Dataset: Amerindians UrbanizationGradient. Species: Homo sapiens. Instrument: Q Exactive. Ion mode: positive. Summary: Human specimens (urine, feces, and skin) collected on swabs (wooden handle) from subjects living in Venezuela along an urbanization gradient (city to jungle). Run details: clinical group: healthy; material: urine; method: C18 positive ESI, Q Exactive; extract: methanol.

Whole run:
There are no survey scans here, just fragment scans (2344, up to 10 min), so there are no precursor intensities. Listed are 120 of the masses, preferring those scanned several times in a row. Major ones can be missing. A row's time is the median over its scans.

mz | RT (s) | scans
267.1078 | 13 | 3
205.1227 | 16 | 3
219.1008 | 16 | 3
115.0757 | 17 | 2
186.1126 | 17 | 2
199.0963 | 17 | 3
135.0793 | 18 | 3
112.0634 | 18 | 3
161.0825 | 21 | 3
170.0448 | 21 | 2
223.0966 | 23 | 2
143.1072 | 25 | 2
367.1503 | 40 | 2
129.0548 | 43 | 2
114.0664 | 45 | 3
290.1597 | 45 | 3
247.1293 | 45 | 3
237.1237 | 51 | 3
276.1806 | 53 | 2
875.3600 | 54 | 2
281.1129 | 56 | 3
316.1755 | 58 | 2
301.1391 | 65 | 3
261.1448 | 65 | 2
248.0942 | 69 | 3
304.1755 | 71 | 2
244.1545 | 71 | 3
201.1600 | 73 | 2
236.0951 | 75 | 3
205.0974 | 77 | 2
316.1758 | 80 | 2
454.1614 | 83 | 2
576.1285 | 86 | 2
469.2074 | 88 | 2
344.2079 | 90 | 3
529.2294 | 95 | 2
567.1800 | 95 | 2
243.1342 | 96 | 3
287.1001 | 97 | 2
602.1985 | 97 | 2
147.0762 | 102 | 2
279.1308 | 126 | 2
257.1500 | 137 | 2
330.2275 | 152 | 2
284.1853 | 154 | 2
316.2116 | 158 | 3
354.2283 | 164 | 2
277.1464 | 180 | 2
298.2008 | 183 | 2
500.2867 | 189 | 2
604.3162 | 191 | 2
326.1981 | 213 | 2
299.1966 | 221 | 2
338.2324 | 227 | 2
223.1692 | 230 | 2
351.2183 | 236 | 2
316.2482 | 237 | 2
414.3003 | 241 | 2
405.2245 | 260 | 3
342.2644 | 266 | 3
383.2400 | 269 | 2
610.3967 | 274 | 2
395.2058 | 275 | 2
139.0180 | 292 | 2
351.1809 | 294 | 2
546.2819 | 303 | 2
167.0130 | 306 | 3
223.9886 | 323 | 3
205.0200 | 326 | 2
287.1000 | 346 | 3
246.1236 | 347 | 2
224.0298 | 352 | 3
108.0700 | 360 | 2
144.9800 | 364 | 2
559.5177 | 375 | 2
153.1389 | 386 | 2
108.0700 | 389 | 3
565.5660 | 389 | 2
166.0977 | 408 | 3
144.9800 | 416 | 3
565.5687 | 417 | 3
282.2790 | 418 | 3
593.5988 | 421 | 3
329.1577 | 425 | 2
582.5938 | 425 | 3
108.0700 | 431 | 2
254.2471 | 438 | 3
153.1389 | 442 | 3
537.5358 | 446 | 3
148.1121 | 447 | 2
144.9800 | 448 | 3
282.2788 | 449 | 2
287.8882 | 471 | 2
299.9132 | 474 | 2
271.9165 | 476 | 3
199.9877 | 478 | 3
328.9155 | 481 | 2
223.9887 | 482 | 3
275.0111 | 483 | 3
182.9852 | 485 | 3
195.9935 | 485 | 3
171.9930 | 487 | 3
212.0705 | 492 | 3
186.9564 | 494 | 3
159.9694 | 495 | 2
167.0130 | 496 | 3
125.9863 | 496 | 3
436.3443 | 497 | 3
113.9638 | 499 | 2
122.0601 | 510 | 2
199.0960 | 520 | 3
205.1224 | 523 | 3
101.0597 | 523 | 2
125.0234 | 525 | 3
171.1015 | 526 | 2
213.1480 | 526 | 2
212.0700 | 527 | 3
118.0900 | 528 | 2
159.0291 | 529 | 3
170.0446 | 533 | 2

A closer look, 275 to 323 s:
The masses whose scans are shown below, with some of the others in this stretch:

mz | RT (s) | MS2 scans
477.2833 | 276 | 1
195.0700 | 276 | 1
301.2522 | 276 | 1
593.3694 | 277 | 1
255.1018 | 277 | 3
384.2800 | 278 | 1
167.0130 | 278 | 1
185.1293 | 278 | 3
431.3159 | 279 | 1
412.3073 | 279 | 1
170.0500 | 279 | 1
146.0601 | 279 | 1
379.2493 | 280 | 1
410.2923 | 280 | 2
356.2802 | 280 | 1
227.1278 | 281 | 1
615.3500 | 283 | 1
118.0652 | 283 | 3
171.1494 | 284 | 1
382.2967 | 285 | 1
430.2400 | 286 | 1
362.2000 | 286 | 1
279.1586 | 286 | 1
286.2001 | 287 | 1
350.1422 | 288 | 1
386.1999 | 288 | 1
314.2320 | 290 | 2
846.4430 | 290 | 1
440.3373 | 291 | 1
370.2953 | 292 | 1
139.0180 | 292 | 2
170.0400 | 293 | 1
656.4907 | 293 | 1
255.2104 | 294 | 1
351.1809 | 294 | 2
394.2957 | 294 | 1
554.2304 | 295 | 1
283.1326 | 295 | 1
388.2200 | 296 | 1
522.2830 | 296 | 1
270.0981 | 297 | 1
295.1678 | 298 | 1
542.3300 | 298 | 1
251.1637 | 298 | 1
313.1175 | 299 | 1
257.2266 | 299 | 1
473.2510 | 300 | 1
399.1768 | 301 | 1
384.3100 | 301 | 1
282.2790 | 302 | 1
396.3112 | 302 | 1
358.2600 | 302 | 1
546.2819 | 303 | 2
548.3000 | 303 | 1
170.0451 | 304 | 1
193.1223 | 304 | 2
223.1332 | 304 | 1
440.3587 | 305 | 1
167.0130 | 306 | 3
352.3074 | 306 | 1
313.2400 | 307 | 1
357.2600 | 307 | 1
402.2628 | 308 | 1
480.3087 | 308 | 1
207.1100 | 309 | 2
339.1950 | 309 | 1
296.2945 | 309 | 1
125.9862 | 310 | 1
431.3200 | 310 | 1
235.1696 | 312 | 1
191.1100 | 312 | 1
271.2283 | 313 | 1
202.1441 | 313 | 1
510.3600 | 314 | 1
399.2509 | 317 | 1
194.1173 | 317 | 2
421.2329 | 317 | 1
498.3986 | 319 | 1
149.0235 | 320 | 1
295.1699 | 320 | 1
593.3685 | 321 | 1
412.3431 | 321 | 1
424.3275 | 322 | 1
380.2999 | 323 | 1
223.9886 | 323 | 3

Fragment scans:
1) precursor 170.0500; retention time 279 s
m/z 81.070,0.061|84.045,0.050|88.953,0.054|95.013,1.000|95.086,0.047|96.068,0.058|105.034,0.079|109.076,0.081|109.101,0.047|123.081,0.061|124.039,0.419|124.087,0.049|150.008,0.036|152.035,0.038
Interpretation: Low-mass fragments fit 123.081 C8H11O+, 109.076 C6H9N2+, 81.070 C6H9+. Formula: undetermined. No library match.

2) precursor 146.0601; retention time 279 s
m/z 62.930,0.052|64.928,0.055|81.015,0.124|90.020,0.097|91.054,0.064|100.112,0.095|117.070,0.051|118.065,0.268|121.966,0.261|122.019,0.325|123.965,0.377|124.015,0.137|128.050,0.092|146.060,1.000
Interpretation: Ion formula probably C9H8NO+.

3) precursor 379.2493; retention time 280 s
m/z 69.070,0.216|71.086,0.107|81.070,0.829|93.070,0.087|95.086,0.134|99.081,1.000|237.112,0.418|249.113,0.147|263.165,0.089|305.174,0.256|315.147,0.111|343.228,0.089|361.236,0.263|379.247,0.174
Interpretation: Ion formula probably C22H35O5+. Estimated probability 0.57.
Fragment ions:
- 69.070 = C5H9+
- 71.086 = C5H11+
- 81.070 = C6H9+
- 93.070 = C7H9+
- 95.086 = C7H11+
- 99.081 = C6H11O+
- 237.112 = C13H17O4+ (loss of C9H18O)
- 249.113 = C14H17O4+ (loss of C8H18O)
- 263.165 = C16H23O3+ (loss of C6H12O2)
- 305.174 = C18H25O4+ (loss of C4H10O)
- 343.228 = C22H31O3+ (loss of 2 H2O)
- 361.236 = C22H33O4+ (loss of H2O)
- 379.247 = C22H35O5+ precursor

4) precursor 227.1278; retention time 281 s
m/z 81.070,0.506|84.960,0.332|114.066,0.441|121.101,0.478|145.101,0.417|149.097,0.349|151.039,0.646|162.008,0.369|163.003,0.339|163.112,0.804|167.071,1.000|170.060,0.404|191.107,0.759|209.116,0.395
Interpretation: Mass differences fit 2 H2O to 191.107, CH2O2 + H2O to 163.112, C6H10O4 to 81.070. Low-mass fragments fit 163.112 C11H15O+, 149.097 C10H13O+, 121.101 C9H13+, 81.070 C6H9+. Formula: undetermined. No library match.

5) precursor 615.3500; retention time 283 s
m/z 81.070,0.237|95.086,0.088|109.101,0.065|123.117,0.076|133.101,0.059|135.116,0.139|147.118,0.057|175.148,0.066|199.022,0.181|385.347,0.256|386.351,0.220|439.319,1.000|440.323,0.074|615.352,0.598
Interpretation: [M+Na]+ of C33H52O9; a weak lead is C=C1CCC(O)CC1=CC=C1CCCC2(C)C1CCC2C(C)CCC(OC1OC(C(=O)O)C(O)C(O)C1O)C(C)(C)O or something close to it. Estimated probability 0.50.
Fragment ions:
- 81.070 = C6H9+
- 95.086 = C7H11+
- 109.101 = C8H13+
- 123.117 = C9H15+
- 133.101 = C10H13+
- 147.118 = C11H15+
- 175.148 = C13H19+
- 199.022 = C6H8NaO6+
- 385.347 = C27H45O+
- 439.319 = C27H44NaO3+ (loss of C6H8O6)
- 615.352 = C33H52NaO9+ precursor
Candidates for C33H52O9 [M+Na]+, with the chance of each:
- 34% C=C1CCC(O)CC1=CC=C1CCCC2(C)C1CCC2C(C)CCC(OC1OC(C(=O)O)C(O)C(O)C1O)C(C)(C)O
- 66% none of these

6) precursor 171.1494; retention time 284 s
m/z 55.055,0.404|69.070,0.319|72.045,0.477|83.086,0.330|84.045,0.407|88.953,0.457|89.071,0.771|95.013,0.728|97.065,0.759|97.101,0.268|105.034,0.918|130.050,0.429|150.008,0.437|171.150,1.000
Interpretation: Ion formula probably C9H19N2O+. Estimated probability 0.53.
Fragment ions:
- 55.055 = C4H7+ (loss of C5H12N2O)
- 69.070 = C5H9+ (loss of C4H10N2O)
- 72.045 = C3H6NO+ (loss of C6H13N)
- 83.086 = C6H11+ (loss of C3H8N2O)
- 84.045 = C4H6NO+ (loss of C5H13N)
- 89.071 = C3H9N2O+ (loss of C6H10)
- 97.065 = C6H9O+ (loss of C3H10N2)
- 97.101 = C7H13+ (loss of C2H6N2O)
- 171.150 = C9H19N2O+ precursor

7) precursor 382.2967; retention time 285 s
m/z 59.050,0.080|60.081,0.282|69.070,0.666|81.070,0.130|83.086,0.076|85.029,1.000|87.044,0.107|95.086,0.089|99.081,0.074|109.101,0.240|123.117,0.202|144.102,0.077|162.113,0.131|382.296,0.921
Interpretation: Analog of CAR 18:2; mass difference -42.0470, -C3H6. So [M+H]+ of C22H39NO4. The scaffold is a hypothesis.
Fragment ions:
- 60.081 = C3H10N+
- 69.070 = C5H9+
- 81.070 = C6H9+
- 83.086 = C6H11+
- 85.029 = C4H5O2+
- 95.086 = C7H11+
- 109.101 = C8H13+
- 123.117 = C9H15+
- 144.102 = C7H14NO2+
- 382.296 = C22H40NO4+ precursor

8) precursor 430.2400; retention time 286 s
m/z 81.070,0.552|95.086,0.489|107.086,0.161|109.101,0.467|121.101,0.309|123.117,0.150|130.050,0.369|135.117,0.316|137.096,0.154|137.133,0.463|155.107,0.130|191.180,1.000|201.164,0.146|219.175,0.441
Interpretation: Low-mass fragments fit 155.107 C9H15O2+, 137.133 C10H17+, 135.117 C10H15+, 130.050 C5H8NO3+, 123.117 C9H15+, 121.101 C9H13+, 109.101 C8H13+, 107.086 C8H11+, 95.086 C7H11+, 81.070 C6H9+. Ranked ion formulas (unconfirmed): C25H36NO3S+ 0.18; C28H32NO3+ 0.09. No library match.

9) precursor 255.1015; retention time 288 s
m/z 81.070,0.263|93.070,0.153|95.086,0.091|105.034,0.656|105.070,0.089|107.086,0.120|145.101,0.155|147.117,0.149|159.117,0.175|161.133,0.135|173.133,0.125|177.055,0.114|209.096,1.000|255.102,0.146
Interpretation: [M+H]+ of C16H14O3, probably Ketoprofen, CC(C(=O)O)c1cccc(C(=O)c2ccccc2)c1. Estimated probability 0.70. Class: Benzene and substituted derivatives.
Fragment ions:
- 81.070 = C6H9+ (loss of C10H6O3)
- 93.070 = C7H9+ (loss of C9H6O3)
- 105.034 = C7H5O+ benzoyl
- 105.070 = C8H9+ (loss of C8H6O3)
- 107.086 = C8H11+ (loss of C8H4O3)
- 177.055 = C10H9O3+ (loss of C6H6)
- 209.096 = C15H13O+ (loss of CH2O2)
- 255.102 = C16H15O3+ precursor
Candidates for C16H14O3 [M+H]+, with the chance of each:
- 70% Ketoprofen, CC(C(=O)O)c1cccc(C(=O)c2ccccc2)c1
- 30% none of these

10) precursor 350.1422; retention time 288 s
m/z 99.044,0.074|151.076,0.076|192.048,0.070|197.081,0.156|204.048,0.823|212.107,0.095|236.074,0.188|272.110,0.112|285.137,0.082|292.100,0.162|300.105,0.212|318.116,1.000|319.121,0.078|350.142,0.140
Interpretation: Mass differences fit CH4O to 318.116. Ranked ion formulas (unconfirmed): C18H24NO4S+ 0.82. If right, neutral C18H23NO4S, [M+H]+. Under C18H24NO4S+: assigned product ions: 318.116 C17H20NO3S+, 300.105 C17H18NO2S+, 292.100 C15H18NO3S+, 272.110 C16H18NOS+, 236.074 C12H14NO2S+, 212.107 C14H14NO+, 204.048 C11H10NOS+, 197.081 C10H13O4+, 192.048 C10H10NOS+, 151.076 C9H11O2+, 99.044 C5H7O2+. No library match.

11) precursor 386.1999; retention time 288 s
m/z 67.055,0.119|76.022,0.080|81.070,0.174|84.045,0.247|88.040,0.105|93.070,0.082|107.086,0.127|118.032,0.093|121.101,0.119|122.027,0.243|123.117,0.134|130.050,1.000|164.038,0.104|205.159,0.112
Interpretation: Likely formula C19H31NO5S ([M+H]+, ion C19H32NO5S+). Estimated probability 0.80. Class: Carboxylic acids and derivatives.
Fragment ions:
- 67.055 = C5H7+
- 76.022 = C2H6NS+
- 81.070 = C6H9+
- 84.045 = C4H6NO+
- 88.040 = C3H6NO2+
- 93.070 = C7H9+
- 107.086 = C8H11+
- 118.032 = C4H8NOS+
- 121.101 = C9H13+
- 122.027 = C3H8NO2S+
- 123.117 = C9H15+
- 130.050 = C5H8NO3+
- 164.038 = C5H10NO3S+
- 205.159 = C14H21O+ (loss of C5H11NO4S)

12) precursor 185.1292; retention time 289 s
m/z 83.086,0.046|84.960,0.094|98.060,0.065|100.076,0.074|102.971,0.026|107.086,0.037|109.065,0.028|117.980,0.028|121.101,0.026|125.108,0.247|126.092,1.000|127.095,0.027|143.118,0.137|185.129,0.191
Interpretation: Likely formula C9H16N2O2 ([M+H]+, ion C9H17N2O2+). Estimated probability 0.87.
Fragment ions:
- 83.086 = C6H11+ (loss of C3H6N2O2)
- 98.060 = C5H8NO+ (loss of C4H9NO)
- 100.076 = C5H10NO+ (loss of C4H7NO)
- 125.108 = C7H13N2+ (loss of C2H4O2)
- 126.092 = C7H12NO+ (loss of C2H5NO)
- 143.118 = C7H15N2O+ (loss of C2H2O)
- 185.129 = C9H17N2O2+ precursor
Candidates for C9H16N2O2 [M+H]+, with the chance of each:
- 43% N-[3-(2-oxopyrrolidin-1-yl)propyl]acetamide, CC(=O)NCCCN1CCCC1=O
- 57% none of these

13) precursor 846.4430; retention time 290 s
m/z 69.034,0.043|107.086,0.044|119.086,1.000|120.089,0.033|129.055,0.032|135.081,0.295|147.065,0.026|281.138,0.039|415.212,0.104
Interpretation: Low-mass fragments fit 135.081 C9H11O+, 119.086 C9H11+. Formula: undetermined. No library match.

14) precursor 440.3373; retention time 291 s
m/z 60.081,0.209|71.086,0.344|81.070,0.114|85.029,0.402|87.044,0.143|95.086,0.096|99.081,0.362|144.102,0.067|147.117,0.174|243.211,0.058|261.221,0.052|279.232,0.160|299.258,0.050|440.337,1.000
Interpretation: Fragments are those of a acylcarnitine. Mass fits CAR 18:2;O, C25H45NO5, as [M+H]+.
Fragment ions:
- 60.081 = C3H10N+
- 71.086 = C5H11+
- 81.070 = C6H9+
- 85.029 = C4H5O2+
- 87.044 = C4H7O2+
- 95.086 = C7H11+
- 99.081 = C6H11O+
- 144.102 = C7H14NO2+
- 147.117 = C11H15+
- 261.221 = C18H29O+ (loss of C7H17NO4)
- 279.232 = C18H31O2+ (loss of C7H15NO3)
- 299.258 = C18H35O3+ (loss of C7H11NO2)
- 440.337 = C25H46NO5+ precursor

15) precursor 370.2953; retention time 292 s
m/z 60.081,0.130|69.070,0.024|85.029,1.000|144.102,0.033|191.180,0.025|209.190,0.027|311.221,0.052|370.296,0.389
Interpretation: Likely formula C21H40NO4 ([M]+, ion C21H40NO4+). Estimated probability 0.89.
Fragment ions:
- 60.081 = C3H10N+
- 85.029 = C4H5O2+
- 311.221 = C18H31O4+ (loss of C3H9N)
- 370.296 = C21H40NO4+ precursor

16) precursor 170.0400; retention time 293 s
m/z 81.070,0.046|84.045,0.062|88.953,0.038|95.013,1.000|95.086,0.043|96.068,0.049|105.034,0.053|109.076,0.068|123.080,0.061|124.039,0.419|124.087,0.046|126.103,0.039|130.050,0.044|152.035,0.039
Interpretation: Low-mass fragments fit 95.013 C5H3O2+, 84.045 C4H6NO+. Formula: undetermined. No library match.

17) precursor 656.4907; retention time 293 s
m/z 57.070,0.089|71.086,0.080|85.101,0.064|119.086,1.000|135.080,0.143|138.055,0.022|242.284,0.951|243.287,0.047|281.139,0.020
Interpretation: Low-mass fragments fit 119.086 C9H11+, 85.101 C6H13+, 71.086 C5H11+, 57.070 C4H9+. Ranked ion formulas (unconfirmed): C40H66NO6+ 0.31; C37H70NO6S+ 0.15. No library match.

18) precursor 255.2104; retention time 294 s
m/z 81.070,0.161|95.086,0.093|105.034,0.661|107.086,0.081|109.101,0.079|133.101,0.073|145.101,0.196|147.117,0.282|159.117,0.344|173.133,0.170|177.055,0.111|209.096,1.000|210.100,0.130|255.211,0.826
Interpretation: Ion formula probably C19H27+.

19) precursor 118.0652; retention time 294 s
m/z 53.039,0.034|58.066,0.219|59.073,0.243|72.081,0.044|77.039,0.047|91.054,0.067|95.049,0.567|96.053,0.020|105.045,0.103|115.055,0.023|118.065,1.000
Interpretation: Ion formula C8H8N+; adduct and structure open.

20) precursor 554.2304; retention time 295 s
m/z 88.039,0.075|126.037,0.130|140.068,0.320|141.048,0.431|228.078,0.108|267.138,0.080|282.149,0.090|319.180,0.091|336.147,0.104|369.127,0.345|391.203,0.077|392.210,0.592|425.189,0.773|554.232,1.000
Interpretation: Mass differences fit C5H7NO3 to 425.189. Low-mass fragments fit 88.039 C3H6NO2+. Formula: undetermined. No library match.

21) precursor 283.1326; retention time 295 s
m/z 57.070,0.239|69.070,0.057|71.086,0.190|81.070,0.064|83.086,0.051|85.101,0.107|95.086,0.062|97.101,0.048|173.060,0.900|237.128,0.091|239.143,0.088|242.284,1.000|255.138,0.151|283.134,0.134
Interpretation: Ion formula probably C18H19O3+. Estimated probability 0.78.
Fragment ions:
- 57.070 = C4H9+
- 69.070 = C5H9+
- 71.086 = C5H11+
- 81.070 = C6H9+
- 83.086 = C6H11+
- 85.101 = C6H13+ (loss of C12H6O3)
- 95.086 = C7H11+ (loss of C11H8O3)
- 97.101 = C7H13+ (loss of C11H6O3)
- 173.060 = C11H9O2+ (loss of C7H10O)
- 237.128 = C17H17O+ (loss of CH2O2)
- 239.143 = C17H19O+ (loss of CO2)
- 255.138 = C17H19O2+ (loss of CO)
- 283.134 = C18H19O3+ precursor

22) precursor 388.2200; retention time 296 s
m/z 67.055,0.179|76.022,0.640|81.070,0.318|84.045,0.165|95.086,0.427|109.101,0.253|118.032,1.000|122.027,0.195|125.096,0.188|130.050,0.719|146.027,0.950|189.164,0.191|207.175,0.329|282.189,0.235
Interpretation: Ion formula probably C16H30N5O6+. This spectrum alone may not be enough to confirm it. Estimated probability 0.54.
Fragment ions:
- 67.055 = C5H7+
- 81.070 = C6H9+
- 84.045 = C4H6NO+
- 95.086 = C7H11+
- 109.101 = C8H13+
- 125.096 = C8H13O+
- 130.050 = C5H8NO3+
Candidates for C16H29N5O6 [M+H]+, with the chance of each:
- 13% Gln-Gln-Leu, CC(C)CC(NC(=O)C(CCC(N)=O)NC(=O)C(N)CCC(N)=O)C(=O)O
- 7% Gln-Gln-Ile, CCC(C)C(NC(=O)C(CCC(N)=O)NC(=O)C(N)CCC(N)=O)C(=O)O
- 80% none of these

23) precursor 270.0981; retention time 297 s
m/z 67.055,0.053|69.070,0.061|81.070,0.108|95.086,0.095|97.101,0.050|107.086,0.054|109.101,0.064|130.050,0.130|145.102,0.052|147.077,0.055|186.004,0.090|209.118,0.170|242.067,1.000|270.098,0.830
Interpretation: Mass differences fit C2H4 to 242.067. Low-mass fragments fit 147.077 C5H11N2O3+, 130.050 C5H8NO3+, 109.101 C8H13+, 107.086 C8H11+, 97.101 C7H13+, 95.086 C7H11+, 81.070 C6H9+, 69.070 C5H9+, 67.055 C5H7+. Ranked ion formulas (unconfirmed): C12H16NO6+ 0.48. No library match.

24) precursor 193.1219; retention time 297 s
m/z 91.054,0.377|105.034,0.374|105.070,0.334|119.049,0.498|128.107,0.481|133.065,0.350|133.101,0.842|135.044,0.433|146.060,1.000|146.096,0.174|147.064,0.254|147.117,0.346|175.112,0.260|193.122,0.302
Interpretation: Ion formula C12H17O2+; adduct and structure open. Estimated probability 0.99.
Fragment ions:
- 91.054 = C7H7+ (loss of C5H10O2)
- 105.034 = C7H5O+ (loss of C5H12O)
- 105.070 = C8H9+ (loss of C4H8O2)
- 119.049 = C8H7O+ (loss of C4H10O)
- 133.065 = C9H9O+ (loss of C3H8O)
- 133.101 = C10H13+ (loss of C2H4O2)
- 135.044 = C8H7O2+ (loss of C4H10)
- 147.117 = C11H15+ (loss of CH2O2)
- 175.112 = C12H15O+ (loss of H2O)
- 193.122 = C12H17O2+ precursor

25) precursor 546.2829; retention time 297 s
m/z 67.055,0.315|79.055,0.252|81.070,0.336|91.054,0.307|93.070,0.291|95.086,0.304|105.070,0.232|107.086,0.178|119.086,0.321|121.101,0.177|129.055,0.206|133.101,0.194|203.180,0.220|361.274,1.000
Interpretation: A weak lead: LPS 20:4, C26H44NO9P, [M+H]+. Estimated probability 0.54.
Fragment ions:
- 67.055 = C5H7+
- 79.055 = C6H7+
- 81.070 = C6H9+
- 91.054 = C7H7+
- 93.070 = C7H9+
- 95.086 = C7H11+
- 105.070 = C8H9+
- 107.086 = C8H11+
- 119.086 = C9H11+
- 121.101 = C9H13+
- 129.055 = C6H9O3+
- 133.101 = C10H13+
- 203.180 = C15H23+
- 361.274 = C23H37O3+ (loss of C3H8NO6P)

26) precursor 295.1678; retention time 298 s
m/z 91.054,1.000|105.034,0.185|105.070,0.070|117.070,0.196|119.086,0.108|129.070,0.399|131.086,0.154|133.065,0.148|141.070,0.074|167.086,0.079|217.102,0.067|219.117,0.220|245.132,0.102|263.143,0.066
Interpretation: Ion formula probably C20H23O2+. Estimated probability 0.74.
Fragment ions:
- 91.054 = C7H7+
- 105.034 = C7H5O+ (loss of C13H18O)
- 105.070 = C8H9+ (loss of C12H14O2)
- 117.070 = C9H9+ (loss of C11H14O2)
- 119.086 = C9H11+ (loss of C11H12O2)
- 129.070 = C10H9+ (loss of C10H14O2)
- 131.086 = C10H11+ (loss of C10H12O2)
- 133.065 = C9H9O+ (loss of C11H14O)
- 141.070 = C11H9+ (loss of C9H14O2)
- 167.086 = C13H11+ (loss of C7H12O2)
- 217.102 = C17H13+
- 219.117 = C17H15+ (loss of C3H8O2)
- 245.132 = C19H17+
- 263.143 = C19H19O+ (loss of CH4O)

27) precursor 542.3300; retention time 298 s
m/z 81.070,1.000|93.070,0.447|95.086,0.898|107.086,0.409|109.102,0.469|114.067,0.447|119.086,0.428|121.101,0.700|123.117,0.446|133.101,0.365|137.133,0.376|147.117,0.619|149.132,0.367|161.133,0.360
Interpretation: Low-mass fragments fit 161.133 C12H17+, 149.132 C11H17+, 147.117 C11H15+, 137.133 C10H17+, 133.101 C10H13+, 123.117 C9H15+, 121.101 C9H13+, 119.086 C9H11+, 109.102 C8H13+, 107.086 C8H11+, 95.086 C7H11+, 93.070 C7H9+, 81.070 C6H9+. Ranked ion formulas (unconfirmed): C32H48NO4S+ 0.34; C28H48NO9+ 0.13. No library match.

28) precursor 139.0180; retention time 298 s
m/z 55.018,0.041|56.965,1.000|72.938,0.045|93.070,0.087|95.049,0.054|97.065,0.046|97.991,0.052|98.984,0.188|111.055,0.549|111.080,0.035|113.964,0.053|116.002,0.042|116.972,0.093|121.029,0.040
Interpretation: Probably not a sample metabolite as such: calcium adduct ion, CaC4H7N2O+. Estimated probability 0.79.

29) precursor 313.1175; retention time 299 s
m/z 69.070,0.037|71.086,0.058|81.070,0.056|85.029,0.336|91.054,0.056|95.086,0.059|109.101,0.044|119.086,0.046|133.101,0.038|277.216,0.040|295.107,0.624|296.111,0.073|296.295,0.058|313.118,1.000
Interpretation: Mass differences fit H2O to 295.107. Ranked ion formulas (unconfirmed): C17H17N2O4+ 0.71. If right, neutral C17H16N2O4, [M+H]+. Under C17H17N2O4+: fragment formulas: 295.107 C17H15N2O3+, 133.101 C10H13+, 119.086 C9H11+, 95.086 C7H11+, 91.054 C7H7+, 85.029 C4H5O2+, 81.070 C6H9+, 71.086 C5H11+, 69.070 C5H9+. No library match.

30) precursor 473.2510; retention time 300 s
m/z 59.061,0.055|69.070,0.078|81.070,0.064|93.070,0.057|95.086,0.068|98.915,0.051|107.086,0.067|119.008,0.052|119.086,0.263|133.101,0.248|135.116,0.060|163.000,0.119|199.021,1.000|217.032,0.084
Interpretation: Ranked ion formulas (unconfirmed): C23H41N2O4S2+ 0.70. If right, neutral C23H40N2O4S2, [M+H]+. Under C23H41N2O4S2+: fragment formulas: 163.000 C4H7N2OS2+, 135.116 C10H15+, 133.101 C10H13+, 119.086 C9H11+, 119.008 C2H3N2O4+, 107.086 C8H11+, 95.086 C7H11+, 93.070 C7H9+, 81.070 C6H9+, 69.070 C5H9+, 59.061 C2H7N2+. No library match.

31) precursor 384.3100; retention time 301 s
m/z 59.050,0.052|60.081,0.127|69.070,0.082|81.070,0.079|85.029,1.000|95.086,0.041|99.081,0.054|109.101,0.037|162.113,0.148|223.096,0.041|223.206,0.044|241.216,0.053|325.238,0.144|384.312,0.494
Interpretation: [M+H]+ of CAR 15:1, C22H41NO4 (rule-based lipid annotation).
Fragment ions:
- 59.050 = C3H7O+
- 60.081 = C3H10N+
- 69.070 = C5H9+
- 81.070 = C6H9+
- 85.029 = C4H5O2+
- 95.086 = C7H11+
- 99.081 = C6H11O+
- 162.113 = C7H16NO3+
- 223.206 = C15H27O+ (loss of C7H15NO3)
- 241.216 = C15H29O2+ (loss of C7H13NO2)
- 325.238 = C19H33O4+ (loss of C3H9N)
- 384.312 = C22H42NO4+ precursor

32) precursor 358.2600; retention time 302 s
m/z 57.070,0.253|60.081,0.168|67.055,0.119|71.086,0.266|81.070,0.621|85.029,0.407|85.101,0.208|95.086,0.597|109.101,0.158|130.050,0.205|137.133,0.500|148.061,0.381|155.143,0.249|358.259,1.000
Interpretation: Fragments are those of a acylcarnitine. Mass fits CAR 12:1;O, C19H35NO5, as [M+H]+.
Fragment ions:
- 57.070 = C4H9+
- 60.081 = C3H10N+
- 67.055 = C5H7+
- 71.086 = C5H11+
- 81.070 = C6H9+
- 85.029 = C4H5O2+
- 85.101 = C6H13+
- 95.086 = C7H11+
- 109.101 = C8H13+
- 130.050 = C5H8NO3+
- 137.133 = C10H17+
- 148.061 = C5H10NO4+
- 155.143 = C10H19O+
- 358.259 = C19H36NO5+ precursor

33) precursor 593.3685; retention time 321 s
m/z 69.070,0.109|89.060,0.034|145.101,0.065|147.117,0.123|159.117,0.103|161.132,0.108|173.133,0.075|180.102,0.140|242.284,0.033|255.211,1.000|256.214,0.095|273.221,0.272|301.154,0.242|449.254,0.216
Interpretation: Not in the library, but it fragments like Timosaponin a1 (CC1CCC2(OC1)OC1CC3C4CCC5CC(OC6OC(CO)C(O)C(O)C6O)CCC5(C)C4CCC3(C)C1C2C) offset by +13.9793 = +O -H2. That gives C33H52O9 ([M+H]+). The formula is firmer than the structure.
Fragment ions:
- 69.070 = C5H9+
- 145.101 = C11H13+
- 147.117 = C11H15+
- 159.117 = C12H15+
- 161.132 = C12H17+
- 173.133 = C13H17+
- 255.211 = C19H27+
- 273.221 = C19H29O+
- 449.254 = C25H37O7+ (loss of C8H16O2)

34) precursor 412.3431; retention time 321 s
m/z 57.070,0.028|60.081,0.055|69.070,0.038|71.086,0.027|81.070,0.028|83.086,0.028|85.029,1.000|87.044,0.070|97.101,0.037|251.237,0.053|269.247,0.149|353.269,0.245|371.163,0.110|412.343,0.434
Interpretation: Fragments are those of a acylcarnitine. Mass fits CAR 17:1, C24H45NO4, as [M+H]+.
Fragment ions:
- 60.081 = C3H10N+
- 85.029 = C4H5O2+
- 87.044 = C4H7O2+
- 251.237 = C17H31O+ (loss of C7H15NO3)
- 269.247 = C17H33O2+ (loss of C7H13NO2)
- 353.269 = C21H37O4+ (loss of C3H9N)
- 412.343 = C24H46NO4+ precursor

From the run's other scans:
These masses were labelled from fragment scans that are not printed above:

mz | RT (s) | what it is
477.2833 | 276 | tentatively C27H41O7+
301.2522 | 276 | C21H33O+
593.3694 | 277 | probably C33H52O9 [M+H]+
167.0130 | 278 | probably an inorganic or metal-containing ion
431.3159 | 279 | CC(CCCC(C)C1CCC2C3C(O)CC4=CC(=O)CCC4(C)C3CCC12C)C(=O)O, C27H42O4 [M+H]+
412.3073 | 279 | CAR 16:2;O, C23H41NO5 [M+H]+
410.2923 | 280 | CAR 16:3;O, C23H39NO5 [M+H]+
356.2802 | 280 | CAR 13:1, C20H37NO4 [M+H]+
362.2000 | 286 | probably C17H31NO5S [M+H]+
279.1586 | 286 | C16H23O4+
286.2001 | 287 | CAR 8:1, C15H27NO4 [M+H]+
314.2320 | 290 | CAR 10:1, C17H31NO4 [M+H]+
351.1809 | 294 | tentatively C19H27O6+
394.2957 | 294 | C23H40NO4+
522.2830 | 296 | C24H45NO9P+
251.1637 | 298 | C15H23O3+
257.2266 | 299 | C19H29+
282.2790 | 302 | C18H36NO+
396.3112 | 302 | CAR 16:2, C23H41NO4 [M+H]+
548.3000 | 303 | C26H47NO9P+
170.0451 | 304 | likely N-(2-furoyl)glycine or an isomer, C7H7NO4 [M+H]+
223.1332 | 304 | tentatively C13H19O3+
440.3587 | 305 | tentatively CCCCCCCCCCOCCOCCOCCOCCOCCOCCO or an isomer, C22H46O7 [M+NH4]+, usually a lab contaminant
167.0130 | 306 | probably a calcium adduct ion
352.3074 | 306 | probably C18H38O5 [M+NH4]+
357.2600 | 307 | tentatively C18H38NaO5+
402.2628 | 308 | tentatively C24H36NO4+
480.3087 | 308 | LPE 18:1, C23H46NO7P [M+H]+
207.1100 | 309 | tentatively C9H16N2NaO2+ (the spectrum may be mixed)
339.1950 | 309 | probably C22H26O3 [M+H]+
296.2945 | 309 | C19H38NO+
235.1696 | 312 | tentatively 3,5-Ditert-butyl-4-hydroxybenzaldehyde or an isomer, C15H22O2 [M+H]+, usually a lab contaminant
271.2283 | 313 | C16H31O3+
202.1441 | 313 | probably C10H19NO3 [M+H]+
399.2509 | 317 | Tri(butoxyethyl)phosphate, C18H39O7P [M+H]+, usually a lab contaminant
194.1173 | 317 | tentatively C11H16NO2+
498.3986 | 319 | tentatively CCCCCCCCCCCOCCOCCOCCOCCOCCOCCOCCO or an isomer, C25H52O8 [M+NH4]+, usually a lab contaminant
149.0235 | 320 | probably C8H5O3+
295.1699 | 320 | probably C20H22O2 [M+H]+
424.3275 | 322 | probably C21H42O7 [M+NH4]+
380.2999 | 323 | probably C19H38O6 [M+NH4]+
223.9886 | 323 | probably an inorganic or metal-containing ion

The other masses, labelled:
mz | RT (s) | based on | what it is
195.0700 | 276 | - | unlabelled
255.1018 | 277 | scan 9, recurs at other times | likely Ketoprofen, C16H14O3 [M+H]+ (perhaps background, or a peak's tail)
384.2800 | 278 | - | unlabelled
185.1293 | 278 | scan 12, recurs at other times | probably C9H16N2O2 [M+H]+ (perhaps background, or a peak's tail)
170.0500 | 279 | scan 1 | unlabelled
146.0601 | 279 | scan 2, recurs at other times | tentatively C9H8NO+ (perhaps background, or a peak's tail)
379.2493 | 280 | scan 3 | tentatively C22H35O5+
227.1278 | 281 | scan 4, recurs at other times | unlabelled (perhaps background, or a peak's tail)
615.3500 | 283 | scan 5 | tentatively C=C1CCC(O)CC1=CC=C1CCCC2(C)C1CCC2C(C)CCC(OC1OC(C(=O)O)C(O)C(O)C1O)C(C)(C)O or an isomer, C33H52O9 [M+Na]+
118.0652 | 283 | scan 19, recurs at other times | probably C8H8N+ (perhaps background, or a peak's tail)
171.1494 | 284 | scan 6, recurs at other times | tentatively C9H19N2O+ (perhaps background, or a peak's tail)
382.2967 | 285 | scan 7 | probably C22H39NO4 [M+H]+
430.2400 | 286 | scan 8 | unlabelled
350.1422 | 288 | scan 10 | unlabelled
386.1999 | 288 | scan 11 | probably C19H31NO5S [M+H]+
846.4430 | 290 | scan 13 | unlabelled
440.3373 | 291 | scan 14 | CAR 18:2;O, C25H45NO5 [M+H]+
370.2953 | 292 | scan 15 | probably C21H40NO4 [M]+
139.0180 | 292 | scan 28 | probably a calcium adduct ion
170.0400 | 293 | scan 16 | unlabelled
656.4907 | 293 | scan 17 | unlabelled
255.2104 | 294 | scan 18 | tentatively C19H27+
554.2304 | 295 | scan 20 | unlabelled
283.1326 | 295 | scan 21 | tentatively C18H19O3+
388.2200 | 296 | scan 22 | tentatively C16H30N5O6+
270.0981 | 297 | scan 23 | unlabelled
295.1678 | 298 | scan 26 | tentatively C20H23O2+
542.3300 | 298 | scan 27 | unlabelled
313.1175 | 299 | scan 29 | unlabelled
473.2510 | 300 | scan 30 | unlabelled
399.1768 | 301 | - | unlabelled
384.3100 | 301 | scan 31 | CAR 15:1, C22H41NO4 [M+H]+
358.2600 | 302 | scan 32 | CAR 12:1;O, C19H35NO5 [M+H]+
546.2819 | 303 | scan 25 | tentatively LPS 20:4, C26H44NO9P [M+H]+
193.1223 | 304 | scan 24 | C12H17O2+
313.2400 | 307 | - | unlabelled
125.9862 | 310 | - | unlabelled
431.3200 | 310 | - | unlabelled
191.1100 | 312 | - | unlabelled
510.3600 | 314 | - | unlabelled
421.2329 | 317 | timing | probably [M+Na]+ of the molecule that gives 399.2509 (Tri(butoxyethyl)phosphate), usually a lab contaminant
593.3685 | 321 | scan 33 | probably C33H52O9 [M+H]+
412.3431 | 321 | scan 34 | CAR 17:1, C24H45NO4 [M+H]+

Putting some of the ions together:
- At 317 s, 2 masses probably come from one molecule, Tri(butoxyethyl)phosphate (C18H39O7P), usually a lab contaminant: 399.2509 [M+H]+ and 421.2329 [M+Na]+.